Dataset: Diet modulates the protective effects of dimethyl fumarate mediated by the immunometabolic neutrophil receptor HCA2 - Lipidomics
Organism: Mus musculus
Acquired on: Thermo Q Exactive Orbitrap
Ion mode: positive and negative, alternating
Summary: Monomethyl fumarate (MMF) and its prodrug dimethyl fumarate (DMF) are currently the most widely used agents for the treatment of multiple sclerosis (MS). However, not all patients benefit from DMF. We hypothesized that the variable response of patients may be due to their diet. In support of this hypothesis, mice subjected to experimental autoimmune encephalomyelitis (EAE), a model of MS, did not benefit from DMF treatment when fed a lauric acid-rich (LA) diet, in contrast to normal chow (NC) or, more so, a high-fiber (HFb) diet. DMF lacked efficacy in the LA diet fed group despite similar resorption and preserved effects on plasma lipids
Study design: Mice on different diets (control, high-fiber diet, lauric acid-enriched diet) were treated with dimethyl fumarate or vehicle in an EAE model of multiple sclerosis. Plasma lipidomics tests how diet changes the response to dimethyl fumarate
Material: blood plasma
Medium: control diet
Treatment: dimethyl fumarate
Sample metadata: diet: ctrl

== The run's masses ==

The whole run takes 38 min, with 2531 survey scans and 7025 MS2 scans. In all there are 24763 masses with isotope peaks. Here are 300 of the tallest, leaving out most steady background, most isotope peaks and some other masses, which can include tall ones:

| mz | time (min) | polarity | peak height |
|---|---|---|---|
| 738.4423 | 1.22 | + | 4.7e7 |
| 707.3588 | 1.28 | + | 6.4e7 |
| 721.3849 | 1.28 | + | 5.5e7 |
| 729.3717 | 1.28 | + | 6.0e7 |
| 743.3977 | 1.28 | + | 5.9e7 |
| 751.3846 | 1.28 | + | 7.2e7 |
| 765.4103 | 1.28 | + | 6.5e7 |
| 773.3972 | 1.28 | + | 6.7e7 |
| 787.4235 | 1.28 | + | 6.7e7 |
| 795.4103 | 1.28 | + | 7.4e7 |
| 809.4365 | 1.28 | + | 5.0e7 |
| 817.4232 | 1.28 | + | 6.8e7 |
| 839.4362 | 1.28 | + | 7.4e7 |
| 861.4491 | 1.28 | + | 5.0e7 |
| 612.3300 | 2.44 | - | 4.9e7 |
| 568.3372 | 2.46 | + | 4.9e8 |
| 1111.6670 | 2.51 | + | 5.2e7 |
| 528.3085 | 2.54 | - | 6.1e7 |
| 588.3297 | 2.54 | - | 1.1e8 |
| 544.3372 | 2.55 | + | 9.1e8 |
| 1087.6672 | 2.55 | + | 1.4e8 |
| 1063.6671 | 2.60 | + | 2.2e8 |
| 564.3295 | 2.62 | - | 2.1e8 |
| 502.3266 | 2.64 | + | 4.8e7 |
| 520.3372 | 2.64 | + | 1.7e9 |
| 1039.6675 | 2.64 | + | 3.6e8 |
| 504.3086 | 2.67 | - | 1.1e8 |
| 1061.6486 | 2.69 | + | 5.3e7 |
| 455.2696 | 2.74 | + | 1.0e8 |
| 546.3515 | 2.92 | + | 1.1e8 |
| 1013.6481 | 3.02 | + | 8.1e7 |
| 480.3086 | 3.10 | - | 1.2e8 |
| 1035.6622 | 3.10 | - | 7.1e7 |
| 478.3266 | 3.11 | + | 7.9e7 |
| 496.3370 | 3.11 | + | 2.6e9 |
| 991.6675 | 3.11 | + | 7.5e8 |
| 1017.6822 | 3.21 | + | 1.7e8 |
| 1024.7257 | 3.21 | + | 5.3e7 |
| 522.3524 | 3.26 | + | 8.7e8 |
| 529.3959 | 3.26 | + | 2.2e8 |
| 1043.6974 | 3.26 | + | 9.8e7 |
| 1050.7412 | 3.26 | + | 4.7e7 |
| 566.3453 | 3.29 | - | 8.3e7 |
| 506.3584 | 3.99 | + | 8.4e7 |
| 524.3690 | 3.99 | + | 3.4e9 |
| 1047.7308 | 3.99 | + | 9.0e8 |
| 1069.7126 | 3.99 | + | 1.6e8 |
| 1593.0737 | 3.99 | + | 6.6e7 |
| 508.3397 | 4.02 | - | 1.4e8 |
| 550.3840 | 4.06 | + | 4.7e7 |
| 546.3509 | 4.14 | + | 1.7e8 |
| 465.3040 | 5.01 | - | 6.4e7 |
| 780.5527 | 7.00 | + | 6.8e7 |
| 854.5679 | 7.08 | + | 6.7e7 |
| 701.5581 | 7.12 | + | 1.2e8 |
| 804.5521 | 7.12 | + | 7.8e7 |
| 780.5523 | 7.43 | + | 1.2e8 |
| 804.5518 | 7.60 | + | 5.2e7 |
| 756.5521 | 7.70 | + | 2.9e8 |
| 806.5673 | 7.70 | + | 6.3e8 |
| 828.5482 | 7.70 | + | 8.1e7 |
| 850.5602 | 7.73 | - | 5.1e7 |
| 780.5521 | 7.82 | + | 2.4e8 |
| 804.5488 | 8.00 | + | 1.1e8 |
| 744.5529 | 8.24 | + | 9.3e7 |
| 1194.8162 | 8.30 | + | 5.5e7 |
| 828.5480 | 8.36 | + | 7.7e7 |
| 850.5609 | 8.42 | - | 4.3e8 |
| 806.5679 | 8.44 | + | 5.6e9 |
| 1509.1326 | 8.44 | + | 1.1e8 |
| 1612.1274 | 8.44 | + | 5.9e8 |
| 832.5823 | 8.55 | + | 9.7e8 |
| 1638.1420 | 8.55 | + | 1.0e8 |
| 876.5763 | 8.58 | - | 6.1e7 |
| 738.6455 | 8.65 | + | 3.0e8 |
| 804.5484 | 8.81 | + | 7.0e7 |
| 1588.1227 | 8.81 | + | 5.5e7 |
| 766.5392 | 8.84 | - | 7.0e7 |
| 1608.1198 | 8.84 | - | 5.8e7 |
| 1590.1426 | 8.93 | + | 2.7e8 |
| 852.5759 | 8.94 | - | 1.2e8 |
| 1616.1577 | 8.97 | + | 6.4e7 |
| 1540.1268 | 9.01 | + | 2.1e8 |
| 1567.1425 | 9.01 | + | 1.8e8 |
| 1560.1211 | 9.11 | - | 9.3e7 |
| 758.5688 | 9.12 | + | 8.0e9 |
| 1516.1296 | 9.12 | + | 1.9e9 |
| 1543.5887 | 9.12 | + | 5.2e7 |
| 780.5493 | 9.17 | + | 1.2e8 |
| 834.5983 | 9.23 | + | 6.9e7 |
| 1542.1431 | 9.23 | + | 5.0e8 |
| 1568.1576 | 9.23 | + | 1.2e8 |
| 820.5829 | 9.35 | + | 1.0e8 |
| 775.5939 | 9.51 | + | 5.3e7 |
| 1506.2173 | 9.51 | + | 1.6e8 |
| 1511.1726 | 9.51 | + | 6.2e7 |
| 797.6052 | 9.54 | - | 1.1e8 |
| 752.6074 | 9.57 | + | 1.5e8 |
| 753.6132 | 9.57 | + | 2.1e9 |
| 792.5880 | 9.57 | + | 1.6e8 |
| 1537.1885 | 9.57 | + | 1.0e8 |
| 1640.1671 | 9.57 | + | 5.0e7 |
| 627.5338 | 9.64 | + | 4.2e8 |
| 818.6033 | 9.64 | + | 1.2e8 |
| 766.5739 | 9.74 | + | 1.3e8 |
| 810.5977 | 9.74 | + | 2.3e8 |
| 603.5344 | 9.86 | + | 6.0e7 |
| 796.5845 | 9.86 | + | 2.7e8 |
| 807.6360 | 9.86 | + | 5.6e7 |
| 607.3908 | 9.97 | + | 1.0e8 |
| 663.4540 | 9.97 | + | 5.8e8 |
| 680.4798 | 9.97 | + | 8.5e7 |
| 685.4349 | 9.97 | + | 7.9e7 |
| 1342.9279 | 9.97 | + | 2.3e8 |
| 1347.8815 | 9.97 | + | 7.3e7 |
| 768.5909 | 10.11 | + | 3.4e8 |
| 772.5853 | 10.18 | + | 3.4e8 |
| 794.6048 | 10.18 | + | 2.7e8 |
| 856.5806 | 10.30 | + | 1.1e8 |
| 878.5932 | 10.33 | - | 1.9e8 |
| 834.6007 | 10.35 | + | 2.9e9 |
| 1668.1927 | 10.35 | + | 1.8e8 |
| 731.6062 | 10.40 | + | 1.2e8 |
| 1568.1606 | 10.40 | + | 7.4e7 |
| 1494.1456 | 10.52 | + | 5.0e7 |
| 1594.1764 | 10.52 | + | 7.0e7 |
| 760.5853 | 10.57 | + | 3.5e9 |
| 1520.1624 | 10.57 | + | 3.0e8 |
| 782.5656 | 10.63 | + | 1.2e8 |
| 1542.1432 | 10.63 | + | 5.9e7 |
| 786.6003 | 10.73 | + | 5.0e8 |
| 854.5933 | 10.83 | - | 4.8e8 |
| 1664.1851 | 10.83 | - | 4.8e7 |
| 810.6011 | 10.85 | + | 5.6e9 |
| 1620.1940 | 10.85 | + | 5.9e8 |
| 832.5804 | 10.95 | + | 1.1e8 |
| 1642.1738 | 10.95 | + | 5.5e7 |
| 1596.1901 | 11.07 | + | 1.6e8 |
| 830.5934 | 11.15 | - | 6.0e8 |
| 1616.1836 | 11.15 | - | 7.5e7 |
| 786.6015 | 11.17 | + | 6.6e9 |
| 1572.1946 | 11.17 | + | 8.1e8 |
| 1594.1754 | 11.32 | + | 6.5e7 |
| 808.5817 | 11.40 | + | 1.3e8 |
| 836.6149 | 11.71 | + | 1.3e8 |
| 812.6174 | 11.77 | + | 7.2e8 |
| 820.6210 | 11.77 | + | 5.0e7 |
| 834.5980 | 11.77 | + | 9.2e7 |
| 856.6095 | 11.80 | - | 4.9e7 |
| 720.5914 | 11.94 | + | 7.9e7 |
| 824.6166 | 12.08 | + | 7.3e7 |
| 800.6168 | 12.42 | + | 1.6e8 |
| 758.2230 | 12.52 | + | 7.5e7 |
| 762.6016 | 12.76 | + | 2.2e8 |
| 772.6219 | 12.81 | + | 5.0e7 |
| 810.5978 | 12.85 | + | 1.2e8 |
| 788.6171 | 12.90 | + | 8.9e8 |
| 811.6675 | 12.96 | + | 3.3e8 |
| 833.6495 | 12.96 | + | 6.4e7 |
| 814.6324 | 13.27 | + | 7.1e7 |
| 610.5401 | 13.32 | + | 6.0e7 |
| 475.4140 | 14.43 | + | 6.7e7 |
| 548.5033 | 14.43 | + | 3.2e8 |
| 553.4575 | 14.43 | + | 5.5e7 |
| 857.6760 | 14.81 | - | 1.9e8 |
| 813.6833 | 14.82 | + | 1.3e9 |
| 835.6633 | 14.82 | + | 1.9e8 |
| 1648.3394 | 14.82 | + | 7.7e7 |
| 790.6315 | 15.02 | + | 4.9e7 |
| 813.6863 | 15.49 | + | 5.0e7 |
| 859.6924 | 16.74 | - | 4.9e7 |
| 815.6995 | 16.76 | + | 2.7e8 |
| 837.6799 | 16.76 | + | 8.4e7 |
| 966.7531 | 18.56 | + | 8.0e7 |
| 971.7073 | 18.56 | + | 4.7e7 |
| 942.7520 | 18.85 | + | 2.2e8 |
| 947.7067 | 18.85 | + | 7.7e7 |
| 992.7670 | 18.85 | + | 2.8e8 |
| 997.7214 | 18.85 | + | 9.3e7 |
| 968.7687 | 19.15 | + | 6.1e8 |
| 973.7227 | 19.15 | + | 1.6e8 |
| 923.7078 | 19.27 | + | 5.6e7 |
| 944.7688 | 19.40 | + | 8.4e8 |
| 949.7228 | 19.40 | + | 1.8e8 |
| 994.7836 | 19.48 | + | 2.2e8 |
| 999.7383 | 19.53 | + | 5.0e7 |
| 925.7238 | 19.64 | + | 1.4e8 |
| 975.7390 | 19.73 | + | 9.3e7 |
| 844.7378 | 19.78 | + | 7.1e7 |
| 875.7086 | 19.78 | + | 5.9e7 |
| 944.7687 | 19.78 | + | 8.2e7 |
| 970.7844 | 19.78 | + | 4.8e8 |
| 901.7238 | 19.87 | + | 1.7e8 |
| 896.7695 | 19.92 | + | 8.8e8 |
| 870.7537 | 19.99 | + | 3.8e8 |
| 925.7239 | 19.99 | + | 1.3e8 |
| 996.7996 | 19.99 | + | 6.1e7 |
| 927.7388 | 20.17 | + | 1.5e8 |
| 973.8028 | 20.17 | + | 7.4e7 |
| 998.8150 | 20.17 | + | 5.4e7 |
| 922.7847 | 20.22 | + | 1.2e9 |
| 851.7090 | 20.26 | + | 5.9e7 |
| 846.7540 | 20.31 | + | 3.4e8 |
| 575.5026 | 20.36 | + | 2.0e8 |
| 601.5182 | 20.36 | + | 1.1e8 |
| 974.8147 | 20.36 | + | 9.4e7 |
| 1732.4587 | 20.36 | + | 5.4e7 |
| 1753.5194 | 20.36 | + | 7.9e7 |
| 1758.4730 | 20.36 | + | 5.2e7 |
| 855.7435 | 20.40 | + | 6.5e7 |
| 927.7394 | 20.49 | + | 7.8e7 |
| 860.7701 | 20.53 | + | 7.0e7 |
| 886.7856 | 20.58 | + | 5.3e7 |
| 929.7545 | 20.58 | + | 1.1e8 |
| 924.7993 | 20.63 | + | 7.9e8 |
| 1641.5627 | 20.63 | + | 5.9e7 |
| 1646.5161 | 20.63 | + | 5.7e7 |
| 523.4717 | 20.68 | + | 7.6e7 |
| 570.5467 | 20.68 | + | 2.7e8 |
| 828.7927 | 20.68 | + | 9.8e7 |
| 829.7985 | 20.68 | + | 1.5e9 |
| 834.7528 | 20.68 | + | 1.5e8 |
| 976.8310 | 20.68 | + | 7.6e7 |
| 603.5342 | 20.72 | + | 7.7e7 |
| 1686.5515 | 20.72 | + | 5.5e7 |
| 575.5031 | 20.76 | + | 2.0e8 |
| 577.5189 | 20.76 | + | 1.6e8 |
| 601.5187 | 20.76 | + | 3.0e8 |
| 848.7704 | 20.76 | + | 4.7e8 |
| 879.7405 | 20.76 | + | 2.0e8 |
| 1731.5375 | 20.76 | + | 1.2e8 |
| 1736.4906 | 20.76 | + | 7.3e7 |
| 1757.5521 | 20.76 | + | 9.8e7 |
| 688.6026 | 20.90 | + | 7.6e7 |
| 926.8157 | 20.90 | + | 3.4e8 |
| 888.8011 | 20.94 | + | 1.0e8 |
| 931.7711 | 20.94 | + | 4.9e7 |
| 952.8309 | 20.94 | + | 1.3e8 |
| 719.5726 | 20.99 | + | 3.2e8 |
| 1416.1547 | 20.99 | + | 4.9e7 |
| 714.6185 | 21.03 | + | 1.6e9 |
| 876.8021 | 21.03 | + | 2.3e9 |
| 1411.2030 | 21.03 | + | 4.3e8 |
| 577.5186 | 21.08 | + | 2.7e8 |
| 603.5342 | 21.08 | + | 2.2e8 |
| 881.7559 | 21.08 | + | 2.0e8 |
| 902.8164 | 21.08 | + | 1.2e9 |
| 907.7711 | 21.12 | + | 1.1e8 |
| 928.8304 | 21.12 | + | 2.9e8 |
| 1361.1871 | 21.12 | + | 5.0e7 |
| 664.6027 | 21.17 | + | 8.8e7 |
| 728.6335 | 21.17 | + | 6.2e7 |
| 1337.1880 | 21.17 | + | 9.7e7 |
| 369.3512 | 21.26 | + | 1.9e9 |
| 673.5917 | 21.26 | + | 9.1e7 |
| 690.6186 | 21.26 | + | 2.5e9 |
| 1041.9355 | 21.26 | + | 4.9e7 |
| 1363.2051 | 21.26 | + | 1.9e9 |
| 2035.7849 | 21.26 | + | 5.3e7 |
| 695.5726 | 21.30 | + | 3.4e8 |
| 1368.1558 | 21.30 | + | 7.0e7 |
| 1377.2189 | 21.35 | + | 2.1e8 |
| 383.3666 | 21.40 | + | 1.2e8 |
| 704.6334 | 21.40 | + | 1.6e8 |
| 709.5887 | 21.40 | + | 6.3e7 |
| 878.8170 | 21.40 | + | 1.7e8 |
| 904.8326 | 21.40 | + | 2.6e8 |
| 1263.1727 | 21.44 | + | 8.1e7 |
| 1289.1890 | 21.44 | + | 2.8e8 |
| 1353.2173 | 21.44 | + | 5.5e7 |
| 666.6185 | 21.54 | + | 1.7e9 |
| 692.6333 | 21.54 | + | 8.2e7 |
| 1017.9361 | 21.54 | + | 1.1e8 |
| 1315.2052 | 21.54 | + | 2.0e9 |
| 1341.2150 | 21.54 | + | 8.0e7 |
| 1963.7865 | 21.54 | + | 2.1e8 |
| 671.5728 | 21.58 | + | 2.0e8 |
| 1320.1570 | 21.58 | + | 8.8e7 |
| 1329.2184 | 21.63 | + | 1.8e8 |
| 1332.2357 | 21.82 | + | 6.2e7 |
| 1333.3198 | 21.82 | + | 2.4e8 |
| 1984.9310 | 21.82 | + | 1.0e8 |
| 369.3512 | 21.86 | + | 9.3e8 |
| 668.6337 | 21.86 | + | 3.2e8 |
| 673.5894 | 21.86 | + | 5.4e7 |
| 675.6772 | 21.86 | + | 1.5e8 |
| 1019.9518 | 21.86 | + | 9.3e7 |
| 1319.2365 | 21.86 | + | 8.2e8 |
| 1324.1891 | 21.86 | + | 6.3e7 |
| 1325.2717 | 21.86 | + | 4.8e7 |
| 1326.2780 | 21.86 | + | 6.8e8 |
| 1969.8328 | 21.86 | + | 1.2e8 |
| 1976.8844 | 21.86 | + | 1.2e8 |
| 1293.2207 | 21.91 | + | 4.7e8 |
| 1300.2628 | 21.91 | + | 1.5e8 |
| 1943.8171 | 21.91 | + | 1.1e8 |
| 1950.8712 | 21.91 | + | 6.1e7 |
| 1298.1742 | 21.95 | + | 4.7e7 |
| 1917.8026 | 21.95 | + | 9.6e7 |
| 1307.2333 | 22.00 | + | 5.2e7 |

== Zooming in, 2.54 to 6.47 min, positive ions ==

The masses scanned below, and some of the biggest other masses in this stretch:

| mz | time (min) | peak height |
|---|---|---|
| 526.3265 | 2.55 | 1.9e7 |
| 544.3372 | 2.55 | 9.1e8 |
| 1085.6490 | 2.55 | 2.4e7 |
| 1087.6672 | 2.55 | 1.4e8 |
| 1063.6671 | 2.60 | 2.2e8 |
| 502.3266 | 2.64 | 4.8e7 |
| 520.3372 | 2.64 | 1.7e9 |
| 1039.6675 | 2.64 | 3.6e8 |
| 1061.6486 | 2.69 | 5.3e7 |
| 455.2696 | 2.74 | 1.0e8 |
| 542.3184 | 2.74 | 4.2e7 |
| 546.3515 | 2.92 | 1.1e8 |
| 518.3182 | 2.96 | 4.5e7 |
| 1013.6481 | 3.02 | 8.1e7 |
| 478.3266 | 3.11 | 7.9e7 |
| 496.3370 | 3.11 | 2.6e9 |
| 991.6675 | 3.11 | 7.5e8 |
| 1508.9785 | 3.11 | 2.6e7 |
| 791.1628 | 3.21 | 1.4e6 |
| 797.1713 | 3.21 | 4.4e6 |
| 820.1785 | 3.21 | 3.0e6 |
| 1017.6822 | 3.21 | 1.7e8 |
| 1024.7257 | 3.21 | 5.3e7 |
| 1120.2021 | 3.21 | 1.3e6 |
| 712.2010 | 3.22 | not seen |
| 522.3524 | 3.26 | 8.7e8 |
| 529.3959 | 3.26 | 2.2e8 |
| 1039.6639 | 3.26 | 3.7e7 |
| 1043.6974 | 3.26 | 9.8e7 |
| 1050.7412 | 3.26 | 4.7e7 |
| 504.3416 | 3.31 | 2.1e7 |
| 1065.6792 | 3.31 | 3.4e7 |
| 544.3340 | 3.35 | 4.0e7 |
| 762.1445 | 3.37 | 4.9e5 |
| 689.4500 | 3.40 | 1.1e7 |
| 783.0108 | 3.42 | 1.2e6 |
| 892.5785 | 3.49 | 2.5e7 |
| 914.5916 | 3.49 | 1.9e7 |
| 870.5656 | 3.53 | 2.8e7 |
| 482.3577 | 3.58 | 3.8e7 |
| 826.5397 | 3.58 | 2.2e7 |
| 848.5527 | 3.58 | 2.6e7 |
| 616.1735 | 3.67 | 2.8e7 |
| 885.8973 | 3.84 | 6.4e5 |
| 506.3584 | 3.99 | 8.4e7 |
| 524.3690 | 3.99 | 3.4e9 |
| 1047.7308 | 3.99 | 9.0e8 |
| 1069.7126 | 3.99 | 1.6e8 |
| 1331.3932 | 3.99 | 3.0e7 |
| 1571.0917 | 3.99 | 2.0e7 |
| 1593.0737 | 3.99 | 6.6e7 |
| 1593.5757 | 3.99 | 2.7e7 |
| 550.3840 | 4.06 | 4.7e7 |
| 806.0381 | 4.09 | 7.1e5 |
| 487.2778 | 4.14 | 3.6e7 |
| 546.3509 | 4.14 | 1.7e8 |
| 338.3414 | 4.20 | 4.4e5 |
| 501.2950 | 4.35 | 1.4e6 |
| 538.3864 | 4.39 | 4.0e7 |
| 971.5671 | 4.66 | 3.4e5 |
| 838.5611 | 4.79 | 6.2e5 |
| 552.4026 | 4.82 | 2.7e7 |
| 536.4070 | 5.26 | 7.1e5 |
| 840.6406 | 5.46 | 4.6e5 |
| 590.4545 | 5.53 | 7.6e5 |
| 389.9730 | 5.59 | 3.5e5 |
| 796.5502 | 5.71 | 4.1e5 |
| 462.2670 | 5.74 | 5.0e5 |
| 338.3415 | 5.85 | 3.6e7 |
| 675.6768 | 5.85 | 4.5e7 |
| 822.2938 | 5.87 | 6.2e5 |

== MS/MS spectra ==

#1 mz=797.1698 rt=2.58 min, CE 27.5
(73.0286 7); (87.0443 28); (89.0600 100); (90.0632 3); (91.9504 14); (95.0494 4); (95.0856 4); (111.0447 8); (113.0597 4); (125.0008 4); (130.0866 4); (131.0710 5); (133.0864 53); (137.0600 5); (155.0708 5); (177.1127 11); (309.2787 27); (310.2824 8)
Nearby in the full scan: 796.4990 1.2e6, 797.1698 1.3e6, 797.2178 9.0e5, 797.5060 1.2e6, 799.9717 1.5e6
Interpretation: Small ions: 89.0600 C4H9O2+, 87.0443 C4H7O2+, 73.0286 C3H5O2+. The spectrum may be mixed.

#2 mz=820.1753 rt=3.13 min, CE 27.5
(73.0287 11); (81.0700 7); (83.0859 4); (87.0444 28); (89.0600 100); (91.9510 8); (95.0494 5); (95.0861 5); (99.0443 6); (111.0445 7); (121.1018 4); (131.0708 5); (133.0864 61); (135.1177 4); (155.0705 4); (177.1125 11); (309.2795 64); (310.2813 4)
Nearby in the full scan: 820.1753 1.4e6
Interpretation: Small ions: 95.0861 C7H11+, 89.0600 C4H9O2+, 87.0444 C4H7O2+, 81.0700 C6H9+, 73.0287 C3H5O2+.

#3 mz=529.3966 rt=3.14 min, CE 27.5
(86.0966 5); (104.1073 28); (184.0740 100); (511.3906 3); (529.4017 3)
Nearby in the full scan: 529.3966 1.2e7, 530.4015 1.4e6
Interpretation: Tentative formulas, best first: C25H58N2O7P+, score 0.41. Small ions: 104.1073 C5H14NO+.

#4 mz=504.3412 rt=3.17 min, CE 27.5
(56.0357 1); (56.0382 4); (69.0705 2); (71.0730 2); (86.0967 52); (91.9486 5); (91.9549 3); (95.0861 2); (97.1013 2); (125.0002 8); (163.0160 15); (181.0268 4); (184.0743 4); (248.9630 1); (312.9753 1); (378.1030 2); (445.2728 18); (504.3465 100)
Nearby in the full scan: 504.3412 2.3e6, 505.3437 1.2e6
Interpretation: Ion formula probably C26H51NO6P+. Confidence 0.84. Class: Glycerophospholipids.
Annotated peaks: 504.3465 C26H51NO6P+ (precursor); 445.2728 C23H42O6P+ (loss of C3H9N); 184.0743 C5H15NO4P+; 181.0268 C5H10O5P+; 163.0160 C5H8O4P+; 125.0002 C2H6O4P+; 97.1013 C7H13+; 86.0967 C5H12N+

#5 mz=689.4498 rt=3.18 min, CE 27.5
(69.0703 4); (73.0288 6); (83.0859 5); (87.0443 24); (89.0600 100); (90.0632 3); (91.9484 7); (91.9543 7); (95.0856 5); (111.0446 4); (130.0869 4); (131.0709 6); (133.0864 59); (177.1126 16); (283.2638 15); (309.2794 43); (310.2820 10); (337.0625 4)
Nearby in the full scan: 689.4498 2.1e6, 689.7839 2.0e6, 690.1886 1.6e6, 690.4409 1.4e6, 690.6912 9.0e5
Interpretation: Small ions: 89.0600 C4H9O2+, 87.0443 C4H7O2+, 73.0288 C3H5O2+.

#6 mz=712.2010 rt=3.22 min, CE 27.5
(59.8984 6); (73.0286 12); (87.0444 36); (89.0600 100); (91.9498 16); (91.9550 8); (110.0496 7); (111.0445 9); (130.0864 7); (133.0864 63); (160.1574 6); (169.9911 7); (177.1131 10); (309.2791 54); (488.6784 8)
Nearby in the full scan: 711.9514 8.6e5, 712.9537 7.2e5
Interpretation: Small ions: 89.0600 C4H9O2+, 87.0444 C4H7O2+, 73.0286 C3H5O2+.

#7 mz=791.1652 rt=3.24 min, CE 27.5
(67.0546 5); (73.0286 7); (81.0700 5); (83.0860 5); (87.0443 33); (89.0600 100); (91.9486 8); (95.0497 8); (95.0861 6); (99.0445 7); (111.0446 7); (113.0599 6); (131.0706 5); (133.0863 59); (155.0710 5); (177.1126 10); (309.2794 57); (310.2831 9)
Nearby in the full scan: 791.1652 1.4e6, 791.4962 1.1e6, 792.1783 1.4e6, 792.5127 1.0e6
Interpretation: Small ions: 95.0861 C7H11+, 89.0600 C4H9O2+, 87.0443 C4H7O2+, 83.0860 C6H11+, 81.0700 C6H9+, 73.0286 C3H5O2+, 67.0546 C5H7+.

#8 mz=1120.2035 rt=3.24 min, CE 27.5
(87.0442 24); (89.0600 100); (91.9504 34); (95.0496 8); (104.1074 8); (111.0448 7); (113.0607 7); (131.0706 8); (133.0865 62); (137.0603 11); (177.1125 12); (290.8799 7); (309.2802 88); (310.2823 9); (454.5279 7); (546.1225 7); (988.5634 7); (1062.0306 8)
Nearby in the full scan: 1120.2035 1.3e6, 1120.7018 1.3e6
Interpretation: Small ions: 113.0607 C6H9O2+, 111.0448 C6H7O2+, 104.1074 C5H14NO+, 89.0600 C4H9O2+, 87.0442 C4H7O2+.

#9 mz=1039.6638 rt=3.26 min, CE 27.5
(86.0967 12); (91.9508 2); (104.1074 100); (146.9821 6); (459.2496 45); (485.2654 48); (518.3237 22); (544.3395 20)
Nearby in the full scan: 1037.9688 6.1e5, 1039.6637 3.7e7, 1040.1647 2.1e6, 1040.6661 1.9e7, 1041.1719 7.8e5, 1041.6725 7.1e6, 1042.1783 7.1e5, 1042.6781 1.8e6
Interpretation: Small ions: 104.1074 C5H14NO+, 86.0967 C5H12N+.

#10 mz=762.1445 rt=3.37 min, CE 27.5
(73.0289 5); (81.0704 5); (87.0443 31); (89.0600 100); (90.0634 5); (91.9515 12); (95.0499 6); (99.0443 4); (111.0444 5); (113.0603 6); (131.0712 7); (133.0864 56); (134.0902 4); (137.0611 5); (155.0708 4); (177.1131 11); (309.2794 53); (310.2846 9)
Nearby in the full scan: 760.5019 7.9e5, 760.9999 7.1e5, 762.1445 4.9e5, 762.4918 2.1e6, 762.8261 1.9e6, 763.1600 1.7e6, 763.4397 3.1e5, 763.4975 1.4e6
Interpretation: Small ions: 137.0611 C8H9O2+, 131.0712 C6H11O3+, 95.0499 C6H7O+, 89.0600 C4H9O2+, 87.0443 C4H7O2+, 81.0704 C6H9+. The spectrum may be mixed.

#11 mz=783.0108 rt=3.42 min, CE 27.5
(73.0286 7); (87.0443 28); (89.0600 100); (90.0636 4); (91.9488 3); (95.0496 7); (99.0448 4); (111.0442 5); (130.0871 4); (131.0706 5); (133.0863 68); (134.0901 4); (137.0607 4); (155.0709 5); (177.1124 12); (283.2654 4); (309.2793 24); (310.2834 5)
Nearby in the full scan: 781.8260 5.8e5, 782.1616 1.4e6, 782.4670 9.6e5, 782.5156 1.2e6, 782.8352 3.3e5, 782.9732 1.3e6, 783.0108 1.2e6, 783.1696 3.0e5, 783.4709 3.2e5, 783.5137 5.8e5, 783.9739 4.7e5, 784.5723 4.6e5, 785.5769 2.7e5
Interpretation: Small ions: 89.0600 C4H9O2+, 87.0443 C4H7O2+, 73.0286 C3H5O2+. The spectrum may be mixed.

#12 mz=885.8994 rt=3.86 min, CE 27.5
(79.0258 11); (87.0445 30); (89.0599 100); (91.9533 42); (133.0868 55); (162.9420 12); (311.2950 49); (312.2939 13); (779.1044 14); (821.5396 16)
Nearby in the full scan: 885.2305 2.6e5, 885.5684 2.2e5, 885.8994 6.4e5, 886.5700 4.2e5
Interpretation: Small ions: 133.0868 C6H13O3+, 89.0599 C4H9O2+, 87.0445 C4H7O2+.

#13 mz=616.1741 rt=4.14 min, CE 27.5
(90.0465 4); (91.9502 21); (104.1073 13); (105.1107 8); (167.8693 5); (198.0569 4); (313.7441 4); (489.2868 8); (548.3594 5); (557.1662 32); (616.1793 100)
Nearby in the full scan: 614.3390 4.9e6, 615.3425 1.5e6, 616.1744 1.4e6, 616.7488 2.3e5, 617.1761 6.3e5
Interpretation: Tentative formulas, best first: C33H31FN3O4S2+, score 0.24. Small ions: 104.1073 C5H14NO+.

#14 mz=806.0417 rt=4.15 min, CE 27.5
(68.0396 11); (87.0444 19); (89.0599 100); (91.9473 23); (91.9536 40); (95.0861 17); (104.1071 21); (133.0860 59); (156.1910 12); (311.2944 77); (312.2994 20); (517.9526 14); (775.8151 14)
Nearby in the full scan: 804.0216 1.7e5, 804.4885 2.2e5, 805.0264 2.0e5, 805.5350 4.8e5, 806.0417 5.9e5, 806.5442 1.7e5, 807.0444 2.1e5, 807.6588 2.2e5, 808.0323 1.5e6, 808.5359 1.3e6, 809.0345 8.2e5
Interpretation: Small ions: 104.1071 C5H14NO+, 95.0861 C7H11+, 89.0599 C4H9O2+, 87.0444 C4H7O2+.

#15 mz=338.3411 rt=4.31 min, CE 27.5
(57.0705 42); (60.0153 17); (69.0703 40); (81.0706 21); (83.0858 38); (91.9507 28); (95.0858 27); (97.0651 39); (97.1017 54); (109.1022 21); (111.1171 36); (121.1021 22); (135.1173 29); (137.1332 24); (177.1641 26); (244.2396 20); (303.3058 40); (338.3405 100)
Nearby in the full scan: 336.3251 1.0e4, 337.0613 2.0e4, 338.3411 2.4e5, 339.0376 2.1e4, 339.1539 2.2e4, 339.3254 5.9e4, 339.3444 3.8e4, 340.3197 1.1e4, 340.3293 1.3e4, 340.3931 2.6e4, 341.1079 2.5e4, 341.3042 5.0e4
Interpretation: Composition C22H44NO+; not identified further. Confidence 1.00.
Annotated peaks: 338.3405 C22H44NO+ (precursor); 303.3058 C22H39+ (loss of H2O + NH3); 177.1641 C13H21+; 137.1332 C10H17+; 135.1173 C10H15+; 121.1021 C9H13+; 111.1171 C8H15+; 109.1022 C8H13+; 97.1017 C7H13+; 97.0651 C6H9O+; 95.0858 C7H11+; 83.0858 C6H11+; 81.0706 C6H9+; 69.0703 C5H9+; 57.0705 C4H9+

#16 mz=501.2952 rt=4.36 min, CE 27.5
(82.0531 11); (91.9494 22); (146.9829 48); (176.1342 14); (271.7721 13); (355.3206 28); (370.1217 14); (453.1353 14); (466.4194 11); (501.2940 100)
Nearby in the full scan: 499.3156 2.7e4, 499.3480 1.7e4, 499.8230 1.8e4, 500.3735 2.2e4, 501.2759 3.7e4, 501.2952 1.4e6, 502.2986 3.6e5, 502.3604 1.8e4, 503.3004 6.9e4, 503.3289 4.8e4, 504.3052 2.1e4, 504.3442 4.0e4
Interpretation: Composition C24H47NaO7P+; not identified further. This ion alone may not settle the call. Confidence 0.98.
Annotated peaks: 501.2940 C24H47NaO7P+ (precursor); 355.3206 C22H43O3+ (loss of C2H4NaO4P); 146.9829 C2H5NaO4P+

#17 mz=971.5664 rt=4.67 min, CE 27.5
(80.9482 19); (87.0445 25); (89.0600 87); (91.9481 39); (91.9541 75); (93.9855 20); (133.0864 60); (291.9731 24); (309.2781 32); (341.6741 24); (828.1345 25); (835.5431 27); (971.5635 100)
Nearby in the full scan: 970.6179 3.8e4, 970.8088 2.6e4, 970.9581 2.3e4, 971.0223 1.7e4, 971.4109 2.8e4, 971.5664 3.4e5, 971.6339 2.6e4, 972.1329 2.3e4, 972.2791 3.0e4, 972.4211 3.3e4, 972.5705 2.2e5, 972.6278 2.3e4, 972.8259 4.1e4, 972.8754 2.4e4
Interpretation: Small ions: 89.0600 C4H9O2+, 87.0445 C4H7O2+.

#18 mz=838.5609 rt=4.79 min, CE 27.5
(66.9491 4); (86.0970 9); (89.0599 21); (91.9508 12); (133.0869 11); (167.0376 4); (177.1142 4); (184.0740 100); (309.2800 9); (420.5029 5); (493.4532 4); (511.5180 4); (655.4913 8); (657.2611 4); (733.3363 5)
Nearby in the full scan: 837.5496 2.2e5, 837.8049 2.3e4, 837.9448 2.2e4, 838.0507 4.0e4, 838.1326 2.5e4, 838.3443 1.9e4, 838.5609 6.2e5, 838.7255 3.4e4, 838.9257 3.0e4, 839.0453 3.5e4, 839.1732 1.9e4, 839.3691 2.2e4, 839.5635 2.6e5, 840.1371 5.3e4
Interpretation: Composition C46H81NO10P+; not identified further. Confidence 0.95.
Annotated peaks: 309.2800 C20H37O2+; 184.0740 C5H15NO4P+; 86.0970 C5H12N+

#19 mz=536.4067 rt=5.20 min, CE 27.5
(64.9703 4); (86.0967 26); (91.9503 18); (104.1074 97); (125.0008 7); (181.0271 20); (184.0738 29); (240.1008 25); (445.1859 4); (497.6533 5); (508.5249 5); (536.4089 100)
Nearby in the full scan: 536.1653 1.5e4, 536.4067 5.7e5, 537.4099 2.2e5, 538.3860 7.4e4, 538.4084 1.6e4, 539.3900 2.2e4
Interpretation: Likely formula C28H58NO6P ([M+H]+, ion C28H59NO6P+). Confidence 0.94.
Annotated peaks: 536.4089 C28H59NO6P+ (precursor); 240.1008 C8H19NO5P+; 184.0738 C5H15NO4P+; 181.0271 C5H10O5P+; 125.0008 C2H6O4P+; 104.1074 C5H14NO+; 86.0967 C5H12N+

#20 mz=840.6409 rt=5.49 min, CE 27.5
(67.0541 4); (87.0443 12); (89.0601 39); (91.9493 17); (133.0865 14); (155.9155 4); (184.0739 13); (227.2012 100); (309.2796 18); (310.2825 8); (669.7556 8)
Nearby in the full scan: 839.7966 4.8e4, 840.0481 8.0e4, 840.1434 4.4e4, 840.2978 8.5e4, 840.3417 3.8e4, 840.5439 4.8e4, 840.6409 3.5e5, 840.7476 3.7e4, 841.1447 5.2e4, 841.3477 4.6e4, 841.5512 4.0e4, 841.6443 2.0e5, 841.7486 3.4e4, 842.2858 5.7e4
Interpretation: Small ions: 89.0601 C4H9O2+, 87.0443 C4H7O2+.

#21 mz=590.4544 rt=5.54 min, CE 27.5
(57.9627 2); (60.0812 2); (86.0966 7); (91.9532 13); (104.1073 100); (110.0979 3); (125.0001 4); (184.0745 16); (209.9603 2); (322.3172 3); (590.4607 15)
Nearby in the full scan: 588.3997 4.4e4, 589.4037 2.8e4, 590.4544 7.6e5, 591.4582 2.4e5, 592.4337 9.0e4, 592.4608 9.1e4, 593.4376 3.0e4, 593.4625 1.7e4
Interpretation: Composition C32H65NO6P+; not identified further. Confidence 0.98. Class: Glycerophospholipids.
Annotated peaks: 590.4607 C32H65NO6P+ (precursor); 184.0745 C5H15NO4P+; 104.1073 C5H14NO+; 86.0966 C5H12N+

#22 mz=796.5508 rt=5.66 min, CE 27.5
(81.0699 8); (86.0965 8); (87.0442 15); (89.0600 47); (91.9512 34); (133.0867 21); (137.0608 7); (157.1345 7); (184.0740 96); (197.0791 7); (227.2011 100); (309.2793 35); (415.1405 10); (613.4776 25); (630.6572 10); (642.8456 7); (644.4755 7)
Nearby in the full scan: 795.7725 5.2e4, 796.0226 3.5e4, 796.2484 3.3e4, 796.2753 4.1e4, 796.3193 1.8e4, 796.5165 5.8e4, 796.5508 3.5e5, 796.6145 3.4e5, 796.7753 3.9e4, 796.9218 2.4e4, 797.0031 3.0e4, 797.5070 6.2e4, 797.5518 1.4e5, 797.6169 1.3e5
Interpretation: Small ions: 157.1345 C8H17N2O+, 89.0600 C4H9O2+, 87.0442 C4H7O2+, 86.0965 C5H12N+, 81.0699 C6H9+. The spectrum may be mixed.

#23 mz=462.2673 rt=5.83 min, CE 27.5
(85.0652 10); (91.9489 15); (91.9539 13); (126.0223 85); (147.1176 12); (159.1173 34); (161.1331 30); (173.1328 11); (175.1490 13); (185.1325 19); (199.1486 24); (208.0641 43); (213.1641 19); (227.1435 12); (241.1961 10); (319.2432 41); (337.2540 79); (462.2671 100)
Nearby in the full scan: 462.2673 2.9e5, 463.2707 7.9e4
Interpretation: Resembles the [M+H-2H2O]+ spectrum of taurohyocholic acid (CC(CCC(=O)NCCS(=O)(=O)O)C1CCC2C3C(O)C(O)C4CC(O)CCC4(C)C3CCC12C, m/z 480.2778); the precursor differs by -H2O. Ion formula C26H40NO4S+. The formula is firmer than the structure.
Annotated peaks: 462.2671 C26H40NO4S+ (precursor); 337.2540 C24H33O+ (loss of C2H7NO3S); 319.2432 C24H31+; 227.1435 C16H19O+; 213.1641 C16H21+; 208.0641 C7H14NO4S+; 199.1486 C15H19+; 185.1325 C14H17+; 175.1490 C13H19+; 173.1328 C13H17+; 161.1331 C12H17+; 159.1173 C12H15+; 147.1176 C11H15+; 126.0223 C2H8NO3S+; 85.0652 C5H9O+

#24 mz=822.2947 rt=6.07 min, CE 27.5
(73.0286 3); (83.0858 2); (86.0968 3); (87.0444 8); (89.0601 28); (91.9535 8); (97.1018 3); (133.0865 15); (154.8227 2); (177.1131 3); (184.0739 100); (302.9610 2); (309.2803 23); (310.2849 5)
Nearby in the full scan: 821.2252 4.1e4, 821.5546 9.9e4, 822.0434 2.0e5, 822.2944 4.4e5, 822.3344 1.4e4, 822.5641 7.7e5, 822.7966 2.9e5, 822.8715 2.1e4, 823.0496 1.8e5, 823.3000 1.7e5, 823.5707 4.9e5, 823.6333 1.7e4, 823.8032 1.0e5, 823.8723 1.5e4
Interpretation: Small ions: 89.0601 C4H9O2+, 87.0444 C4H7O2+. The spectrum may be mixed.

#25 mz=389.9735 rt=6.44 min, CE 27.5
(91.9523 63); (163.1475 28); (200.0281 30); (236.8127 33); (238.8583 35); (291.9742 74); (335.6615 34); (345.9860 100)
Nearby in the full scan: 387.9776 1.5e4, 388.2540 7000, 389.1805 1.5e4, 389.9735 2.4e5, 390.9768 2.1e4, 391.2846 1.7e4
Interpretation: Reads as inorganic or metal-containing ion. Confidence 0.65.

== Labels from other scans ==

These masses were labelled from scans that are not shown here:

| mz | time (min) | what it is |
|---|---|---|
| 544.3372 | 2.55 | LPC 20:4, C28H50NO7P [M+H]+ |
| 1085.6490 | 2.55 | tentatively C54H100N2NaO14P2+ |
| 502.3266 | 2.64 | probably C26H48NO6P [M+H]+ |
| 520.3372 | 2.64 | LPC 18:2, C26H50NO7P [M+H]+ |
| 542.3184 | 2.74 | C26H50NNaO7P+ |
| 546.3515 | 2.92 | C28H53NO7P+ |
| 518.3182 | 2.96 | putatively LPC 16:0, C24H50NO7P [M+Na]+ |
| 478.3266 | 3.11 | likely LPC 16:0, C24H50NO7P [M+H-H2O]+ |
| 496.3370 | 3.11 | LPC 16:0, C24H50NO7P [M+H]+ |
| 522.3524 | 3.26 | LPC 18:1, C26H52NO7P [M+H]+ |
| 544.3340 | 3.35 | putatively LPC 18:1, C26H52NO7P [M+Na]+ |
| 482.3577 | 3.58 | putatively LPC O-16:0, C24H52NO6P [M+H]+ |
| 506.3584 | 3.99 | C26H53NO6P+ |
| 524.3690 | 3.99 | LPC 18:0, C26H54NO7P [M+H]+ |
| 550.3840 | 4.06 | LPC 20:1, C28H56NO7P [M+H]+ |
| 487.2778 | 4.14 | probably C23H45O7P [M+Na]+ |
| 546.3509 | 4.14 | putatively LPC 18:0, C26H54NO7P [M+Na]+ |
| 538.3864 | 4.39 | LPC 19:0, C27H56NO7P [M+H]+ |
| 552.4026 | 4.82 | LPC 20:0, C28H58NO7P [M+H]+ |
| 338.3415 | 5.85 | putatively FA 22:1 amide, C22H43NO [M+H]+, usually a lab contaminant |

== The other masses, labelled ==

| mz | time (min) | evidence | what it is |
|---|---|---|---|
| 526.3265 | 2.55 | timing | probably [M+H-H2O]+ of the molecule that gives 544.3372 (LPC 20:4) |
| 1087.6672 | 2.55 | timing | probably [2M+H]+ of the molecule that gives 544.3372 (LPC 20:4) |
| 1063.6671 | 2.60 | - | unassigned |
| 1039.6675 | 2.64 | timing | probably [2M+H]+ of the molecule that gives 520.3372 (LPC 18:2) |
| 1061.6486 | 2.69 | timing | probably [2M+Na]+ of the molecule that gives 520.3372 (LPC 18:2) |
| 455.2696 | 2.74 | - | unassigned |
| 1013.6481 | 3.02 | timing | probably [2M+Na]+ of the molecule that gives 518.3182 (putatively LPC 16:0) |
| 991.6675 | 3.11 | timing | probably [2M+H]+ of the molecule that gives 496.3370 (LPC 16:0) |
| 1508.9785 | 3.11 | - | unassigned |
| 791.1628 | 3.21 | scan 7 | unassigned |
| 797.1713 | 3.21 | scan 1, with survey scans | probably an isotope peak of 796.5021 |
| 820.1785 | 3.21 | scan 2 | unassigned |
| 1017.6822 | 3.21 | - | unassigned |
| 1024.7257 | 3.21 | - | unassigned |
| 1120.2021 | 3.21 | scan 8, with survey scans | probably an isotope peak of 1119.6968 |
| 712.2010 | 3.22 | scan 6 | unassigned |
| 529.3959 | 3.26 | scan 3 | unassigned |
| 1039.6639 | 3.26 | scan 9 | unassigned |
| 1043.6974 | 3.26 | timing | probably [2M+H]+ of the molecule that gives 522.3524 (LPC 18:1) |
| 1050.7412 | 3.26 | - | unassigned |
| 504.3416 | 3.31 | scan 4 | tentatively C26H51NO6P+ |
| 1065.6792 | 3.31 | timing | probably [2M+Na]+ of the molecule that gives 522.3524 (LPC 18:1) |
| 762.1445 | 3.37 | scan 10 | unassigned |
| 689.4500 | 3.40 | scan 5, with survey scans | probably an isotope peak of 689.1155 |
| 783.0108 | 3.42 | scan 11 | unassigned |
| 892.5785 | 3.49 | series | likely a PEG-type polymer or detergent, in a series with steps of C2H4O |
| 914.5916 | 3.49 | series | likely a PEG-type polymer or detergent, in a series with steps of C2H4O |
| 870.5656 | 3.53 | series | likely a PEG-type polymer or detergent, in a series with steps of C2H4O |
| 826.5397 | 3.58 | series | likely a PEG-type polymer or detergent, in a series with steps of C2H4O |
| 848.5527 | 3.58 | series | likely a PEG-type polymer or detergent, in a series with steps of C2H4O |
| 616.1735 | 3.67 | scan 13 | unassigned |
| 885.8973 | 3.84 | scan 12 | unassigned |
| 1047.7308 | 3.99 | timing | probably [2M+H]+ of the molecule that gives 524.3690 (LPC 18:0) |
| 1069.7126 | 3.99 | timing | probably [2M+Na]+ of the molecule that gives 524.3690 (LPC 18:0) |
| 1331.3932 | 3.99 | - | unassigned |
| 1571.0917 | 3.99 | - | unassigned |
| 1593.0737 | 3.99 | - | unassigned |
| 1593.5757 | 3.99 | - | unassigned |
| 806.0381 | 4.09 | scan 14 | unassigned |
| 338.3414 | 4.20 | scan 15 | C22H44NO+ |
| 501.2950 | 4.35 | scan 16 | probably C24H47NaO7P+ |
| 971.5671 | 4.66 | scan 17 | unassigned |
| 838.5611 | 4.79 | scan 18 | C46H81NO10P+ |
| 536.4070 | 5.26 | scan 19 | probably C28H58NO6P [M+H]+ |
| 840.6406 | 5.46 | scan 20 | unassigned |
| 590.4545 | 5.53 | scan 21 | C32H65NO6P+ |
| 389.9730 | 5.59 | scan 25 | probably an inorganic or metal-containing ion |
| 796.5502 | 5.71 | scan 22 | unassigned |
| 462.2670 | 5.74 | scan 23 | C26H40NO4S+ |
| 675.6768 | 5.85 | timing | probably [2M+H]+ of the molecule that gives 338.3415 (putatively FA 22:1 amide), usually a lab contaminant |
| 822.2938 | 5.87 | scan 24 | unassigned |

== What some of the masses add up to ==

- At 2.55 min, 3 masses probably come from one molecule, LPC 20:4 (C28H50NO7P): 544.3372 [M+H]+, 526.3265 [M+H-H2O]+ and 1087.6672 [2M+H]+.
- At 2.64 min, 3 masses probably come from one molecule, LPC 18:2 (C26H50NO7P): 520.3372 [M+H]+, 1039.6675 [2M+H]+ and 1061.6486 [2M+Na]+.
- At 2.96 min, 2 masses probably come from one molecule, putatively LPC 16:0 (C24H50NO7P): 518.3182 [M+Na]+ and 1013.6481 [2M+Na]+.
- At 3.11 min, 2 masses probably come from one molecule, LPC 16:0 (C24H50NO7P): 496.3370 [M+H]+ and 991.6675 [2M+H]+.
- At 3.26 min, 3 masses probably come from one molecule, LPC 18:1 (C26H52NO7P): 522.3524 [M+H]+, 1043.6974 [2M+H]+ and 1065.6792 [2M+Na]+.
- At 3.99 min, 3 masses probably come from one molecule, LPC 18:0 (C26H54NO7P): 524.3690 [M+H]+, 1047.7308 [2M+H]+ and 1069.7126 [2M+Na]+.
- At 5.85 min, 2 masses probably come from one molecule, putatively FA 22:1 amide (C22H43NO), usually a lab contaminant: 338.3415 [M+H]+ and 675.6768 [2M+H]+.